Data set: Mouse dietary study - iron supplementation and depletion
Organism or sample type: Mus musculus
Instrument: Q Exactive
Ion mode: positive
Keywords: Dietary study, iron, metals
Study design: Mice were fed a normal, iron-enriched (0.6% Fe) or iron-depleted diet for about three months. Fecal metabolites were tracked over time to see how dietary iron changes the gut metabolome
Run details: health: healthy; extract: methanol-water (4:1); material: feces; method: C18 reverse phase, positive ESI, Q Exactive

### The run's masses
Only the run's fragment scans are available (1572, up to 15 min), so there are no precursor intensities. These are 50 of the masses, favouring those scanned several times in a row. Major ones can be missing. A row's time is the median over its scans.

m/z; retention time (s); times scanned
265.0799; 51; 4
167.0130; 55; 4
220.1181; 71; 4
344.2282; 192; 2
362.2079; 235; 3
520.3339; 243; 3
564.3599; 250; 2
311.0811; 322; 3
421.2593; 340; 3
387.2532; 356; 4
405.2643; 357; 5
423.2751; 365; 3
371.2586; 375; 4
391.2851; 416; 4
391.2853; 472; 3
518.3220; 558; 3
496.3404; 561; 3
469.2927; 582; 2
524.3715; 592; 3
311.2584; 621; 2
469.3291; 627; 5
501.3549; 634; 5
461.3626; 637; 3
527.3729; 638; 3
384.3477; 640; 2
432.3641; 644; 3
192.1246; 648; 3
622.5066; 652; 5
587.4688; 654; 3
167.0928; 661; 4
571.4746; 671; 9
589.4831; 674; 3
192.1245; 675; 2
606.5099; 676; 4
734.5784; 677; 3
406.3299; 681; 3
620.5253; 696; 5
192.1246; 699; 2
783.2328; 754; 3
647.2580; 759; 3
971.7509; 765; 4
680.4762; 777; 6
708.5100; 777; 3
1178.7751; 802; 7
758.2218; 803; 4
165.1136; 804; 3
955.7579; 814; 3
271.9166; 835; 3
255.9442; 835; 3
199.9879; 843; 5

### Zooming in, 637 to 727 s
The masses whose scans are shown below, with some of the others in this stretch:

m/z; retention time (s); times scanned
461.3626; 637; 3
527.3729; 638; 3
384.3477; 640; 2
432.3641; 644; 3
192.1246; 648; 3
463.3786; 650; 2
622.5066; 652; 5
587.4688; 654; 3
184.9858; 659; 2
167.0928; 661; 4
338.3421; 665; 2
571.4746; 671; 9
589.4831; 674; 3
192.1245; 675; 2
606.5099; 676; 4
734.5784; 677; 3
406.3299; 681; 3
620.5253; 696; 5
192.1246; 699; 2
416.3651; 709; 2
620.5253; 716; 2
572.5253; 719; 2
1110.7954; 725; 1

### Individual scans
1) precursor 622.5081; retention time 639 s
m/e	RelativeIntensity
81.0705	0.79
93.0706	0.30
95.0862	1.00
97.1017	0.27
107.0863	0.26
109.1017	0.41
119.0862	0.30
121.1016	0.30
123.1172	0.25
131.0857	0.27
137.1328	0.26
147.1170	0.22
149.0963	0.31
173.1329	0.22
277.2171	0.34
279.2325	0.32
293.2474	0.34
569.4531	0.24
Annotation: Tentative composition C37H68NO6+. Confidence 0.53.
Structure candidates for C37H64O6 [M+NH4]+, most likely first:
  CCCCCC1OC1CC=CCCCCCCCC(=O)OCOC(=O)CCCCCCCC=CCC1OC1CCCCC: 0.10
  CCCCCCCCCCC(O)C1CCC(C2CCC(C3CCC(CCCCCCCCCC4=CC(C)OC4=O)O3)O2)O1: 0.04
  Chamuvarinin, CCCCCCC1CCCC(C2CCC(C3CCC(C(O)CCCCCCCCCCCCC4=CC(C)OC4=O)O3)O2)O1: 0.04
  CCCCCCCCCCC(O)C1CCC(C2CCC(C(O)CCCCCCCCCC=CCC3=CC(C)OC3=O)O2)O1: 0.04
  CCCCCCCCCCCCC(O)C1CCC(C2CCC(CC=CCCCCCCC(O)CC3=CC(C)OC3=O)O2)O1: 0.03
  none of these: 0.75
Annotated peaks:
  81.0705: C6H9+
  93.0706: C7H9+
  95.0862: C7H11+
  97.1017: C7H13+
  107.0863: C8H11+
  109.1017: C8H13+
  119.0862: C9H11+
  121.1016: C9H13+
  123.1172: C9H15+
  131.0857: C10H11+
  137.1328: C10H17+
  147.1170: C11H15+
  149.0963: C10H13O+
  173.1329: C13H17+
  277.2171: C18H29O2+
  279.2325: C18H31O2+

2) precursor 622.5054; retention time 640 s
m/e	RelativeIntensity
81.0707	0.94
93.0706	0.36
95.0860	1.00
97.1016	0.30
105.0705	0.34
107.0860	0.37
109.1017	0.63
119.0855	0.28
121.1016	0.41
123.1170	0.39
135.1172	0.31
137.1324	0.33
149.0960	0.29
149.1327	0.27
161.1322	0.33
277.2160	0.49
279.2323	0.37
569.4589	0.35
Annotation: Tentative composition C37H68NO6+. Confidence 0.53.
Structure candidates for C37H64O6 [M+NH4]+, most likely first:
  CCCCCC1OC1CC=CCCCCCCCC(=O)OCOC(=O)CCCCCCCC=CCC1OC1CCCCC: 0.10
  CCCCCCCCCCC(O)C1CCC(C2CCC(C3CCC(CCCCCCCCCC4=CC(C)OC4=O)O3)O2)O1: 0.04
  Chamuvarinin, CCCCCCC1CCCC(C2CCC(C3CCC(C(O)CCCCCCCCCCCCC4=CC(C)OC4=O)O3)O2)O1: 0.04
  CCCCCCCCCCC(O)C1CCC(C2CCC(C(O)CCCCCCCCCC=CCC3=CC(C)OC3=O)O2)O1: 0.04
  CCCCCCCCCCCCC(O)C1CCC(C2CCC(CC=CCCCCCCC(O)CC3=CC(C)OC3=O)O2)O1: 0.03
  none of these: 0.75
Annotated peaks:
  81.0707: C6H9+
  93.0706: C7H9+
  95.0860: C7H11+
  97.1016: C7H13+
  105.0705: C8H9+
  107.0860: C8H11+
  109.1017: C8H13+
  119.0855: C9H11+
  121.1016: C9H13+
  123.1170: C9H15+
  135.1172: C10H15+
  137.1324: C10H17+
  149.0960: C10H13O+
  149.1327: C11H17+
  161.1322: C12H17+
  279.2323: C18H31O2+
  569.4589: C37H61O4+ (2 H2O + NH3 lost)

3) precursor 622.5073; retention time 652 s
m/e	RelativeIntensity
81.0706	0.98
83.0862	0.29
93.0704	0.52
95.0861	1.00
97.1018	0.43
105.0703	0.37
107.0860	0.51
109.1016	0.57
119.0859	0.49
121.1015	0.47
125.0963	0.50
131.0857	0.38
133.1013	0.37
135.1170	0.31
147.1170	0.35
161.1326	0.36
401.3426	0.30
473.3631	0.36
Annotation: Tentative composition C37H68NO6+. Confidence 0.53.
Structure candidates for C37H64O6 [M+NH4]+, most likely first:
  CCCCCC1OC1CC=CCCCCCCCC(=O)OCOC(=O)CCCCCCCC=CCC1OC1CCCCC: 0.10
  CCCCCCCCCCC(O)C1CCC(C2CCC(C3CCC(CCCCCCCCCC4=CC(C)OC4=O)O3)O2)O1: 0.04
  Chamuvarinin, CCCCCCC1CCCC(C2CCC(C3CCC(C(O)CCCCCCCCCCCCC4=CC(C)OC4=O)O3)O2)O1: 0.04
  CCCCCCCCCCC(O)C1CCC(C2CCC(C(O)CCCCCCCCCC=CCC3=CC(C)OC3=O)O2)O1: 0.04
  CCCCCCCCCCCCC(O)C1CCC(C2CCC(CC=CCCCCCCC(O)CC3=CC(C)OC3=O)O2)O1: 0.03
  none of these: 0.75
Annotated peaks:
  81.0706: C6H9+
  83.0862: C6H11+
  93.0704: C7H9+
  95.0861: C7H11+
  97.1018: C7H13+
  105.0703: C8H9+
  107.0860: C8H11+
  109.1016: C8H13+
  119.0859: C9H11+
  121.1015: C9H13+
  125.0963: C8H13O+
  131.0857: C10H11+
  133.1013: C10H13+
  135.1170: C10H15+
  147.1170: C11H15+
  161.1326: C12H17+
  401.3426: C27H45O2+

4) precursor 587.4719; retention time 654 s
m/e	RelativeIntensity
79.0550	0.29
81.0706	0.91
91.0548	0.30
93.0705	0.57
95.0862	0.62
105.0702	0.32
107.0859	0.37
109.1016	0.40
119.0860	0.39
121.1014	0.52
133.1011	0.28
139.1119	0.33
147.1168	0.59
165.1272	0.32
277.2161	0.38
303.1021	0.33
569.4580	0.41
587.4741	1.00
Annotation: By mass alone: 147.1168 C11H15+, 139.1119 C9H15O+, 133.1011 C10H13+, 121.1014 C9H13+, 119.0860 C9H11+, 109.1016 C8H13+, 107.0859 C8H11+, 105.0702 C8H9+, 95.0862 C7H11+, 93.0705 C7H9+, 91.0548 C7H7+, 81.0706 C6H9+, 79.0550 C6H7+. Often a marker: 91.0548 (benzyl or tropylium); isomers are possible.

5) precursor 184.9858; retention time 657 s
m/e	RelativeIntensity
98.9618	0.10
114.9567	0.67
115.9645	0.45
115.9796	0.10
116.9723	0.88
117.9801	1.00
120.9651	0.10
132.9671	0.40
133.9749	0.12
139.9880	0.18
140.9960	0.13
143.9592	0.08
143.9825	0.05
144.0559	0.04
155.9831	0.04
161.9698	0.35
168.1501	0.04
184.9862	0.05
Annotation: Likely inorganic or metal-containing ion. Confidence 0.80.

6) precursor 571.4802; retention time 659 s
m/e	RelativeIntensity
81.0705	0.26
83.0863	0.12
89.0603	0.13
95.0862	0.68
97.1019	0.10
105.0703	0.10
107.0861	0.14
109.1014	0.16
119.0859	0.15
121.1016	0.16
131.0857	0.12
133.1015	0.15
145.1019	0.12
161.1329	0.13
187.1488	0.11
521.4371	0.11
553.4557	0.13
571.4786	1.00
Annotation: By mass alone: 161.1329 C12H17+, 145.1019 C11H13+, 133.1015 C10H13+, 131.0857 C10H11+, 121.1016 C9H13+, 119.0859 C9H11+, 109.1014 C8H13+, 107.0861 C8H11+, 105.0703 C8H9+, 97.1019 C7H13+, 95.0862 C7H11+, 89.0603 C4H9O2+, 83.0863 C6H11+, 81.0705 C6H9+. Often a marker: 89.0603 (polyethylene glycol unit); isomers are possible.

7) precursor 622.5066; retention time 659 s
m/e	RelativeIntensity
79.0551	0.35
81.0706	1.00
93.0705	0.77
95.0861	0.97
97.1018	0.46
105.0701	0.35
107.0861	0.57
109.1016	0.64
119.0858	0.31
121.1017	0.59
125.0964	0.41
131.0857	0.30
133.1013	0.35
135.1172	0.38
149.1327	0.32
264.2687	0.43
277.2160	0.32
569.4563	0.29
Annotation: Tentative composition C37H68NO6+. Confidence 0.53.
Annotated peaks:
  79.0551: C6H7+
  81.0706: C6H9+
  93.0705: C7H9+
  95.0861: C7H11+
  97.1018: C7H13+
  105.0701: C8H9+
  107.0861: C8H11+
  109.1016: C8H13+
  119.0858: C9H11+
  121.1017: C9H13+
  125.0964: C8H13O+
  131.0857: C10H11+
  133.1013: C10H13+
  135.1172: C10H15+
  149.1327: C11H17+
  264.2687: C18H34N+

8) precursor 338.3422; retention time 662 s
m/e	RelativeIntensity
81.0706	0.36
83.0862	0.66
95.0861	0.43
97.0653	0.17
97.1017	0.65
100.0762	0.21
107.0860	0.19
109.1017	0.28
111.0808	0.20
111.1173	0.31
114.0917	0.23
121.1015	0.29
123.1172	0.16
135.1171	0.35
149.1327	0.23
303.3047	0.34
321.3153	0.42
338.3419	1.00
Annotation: Likely formula C22H43NO ([M+H]+, ion C22H44NO+). Confidence 0.98.
Annotated peaks:
  81.0706: C6H9+
  83.0862: C6H11+
  95.0861: C7H11+
  97.0653: C6H9O+
  97.1017: C7H13+
  100.0762: C5H10NO+
  107.0860: C8H11+
  109.1017: C8H13+
  111.0808: C7H11O+
  111.1173: C8H15+
  114.0917: C6H12NO+
  121.1015: C9H13+
  123.1172: C9H15+
  135.1171: C10H15+
  149.1327: C11H17+
  303.3047: C22H39+ (H2O + NH3 lost)
  321.3153: C22H41O+ (NH3 lost)
  338.3419: precursor

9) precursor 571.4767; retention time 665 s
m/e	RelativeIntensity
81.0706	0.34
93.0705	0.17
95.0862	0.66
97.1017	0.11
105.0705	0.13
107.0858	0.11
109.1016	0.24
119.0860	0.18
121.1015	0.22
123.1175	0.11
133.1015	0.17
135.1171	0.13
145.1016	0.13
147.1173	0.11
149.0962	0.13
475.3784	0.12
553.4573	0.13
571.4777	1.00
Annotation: By mass alone: 147.1173 C11H15+, 145.1016 C11H13+, 135.1171 C10H15+, 133.1015 C10H13+, 123.1175 C9H15+, 121.1015 C9H13+, 119.0860 C9H11+, 109.1016 C8H13+, 107.0858 C8H11+, 105.0705 C8H9+, 97.1017 C7H13+, 95.0862 C7H11+, 93.0705 C7H9+, 81.0706 C6H9+.

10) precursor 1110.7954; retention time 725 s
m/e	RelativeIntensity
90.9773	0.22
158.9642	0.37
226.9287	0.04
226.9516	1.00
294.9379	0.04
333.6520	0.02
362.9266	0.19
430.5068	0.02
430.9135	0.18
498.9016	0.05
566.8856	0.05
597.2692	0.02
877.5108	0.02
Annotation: Likely salt cluster ion. Confidence 0.89.

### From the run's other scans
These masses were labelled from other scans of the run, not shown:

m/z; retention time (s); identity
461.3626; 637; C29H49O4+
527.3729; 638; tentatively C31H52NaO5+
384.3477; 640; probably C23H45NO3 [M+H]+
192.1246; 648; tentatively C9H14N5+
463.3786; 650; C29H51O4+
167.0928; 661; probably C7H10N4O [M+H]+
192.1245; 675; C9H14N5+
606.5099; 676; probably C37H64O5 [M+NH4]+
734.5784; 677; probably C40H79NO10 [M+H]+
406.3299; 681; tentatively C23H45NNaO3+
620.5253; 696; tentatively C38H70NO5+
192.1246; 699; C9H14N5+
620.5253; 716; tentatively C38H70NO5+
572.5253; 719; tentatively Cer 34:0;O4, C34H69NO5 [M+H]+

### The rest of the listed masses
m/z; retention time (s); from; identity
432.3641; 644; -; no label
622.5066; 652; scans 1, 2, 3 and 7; tentatively C37H68NO6+
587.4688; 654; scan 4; no label
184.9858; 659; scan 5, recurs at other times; probably an inorganic or metal-containing ion (perhaps background, or a peak's tail)
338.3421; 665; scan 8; probably C22H43NO [M+H]+
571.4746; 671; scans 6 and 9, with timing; probably [M+H-H2O]+ of the molecule that gives 606.5099 (C37H64O5)
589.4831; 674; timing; probably [M+H]+ of the molecule that gives 606.5099 (C37H64O5)
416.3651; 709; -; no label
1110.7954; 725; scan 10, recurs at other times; probably a salt cluster ion (perhaps background, or a peak's tail)

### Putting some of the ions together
- At 676 s, 3 masses probably come from one molecule, C37H64O5: 606.5099 [M+NH4]+, 589.4831 [M+H]+ and 571.4746 [M+H-H2O]+.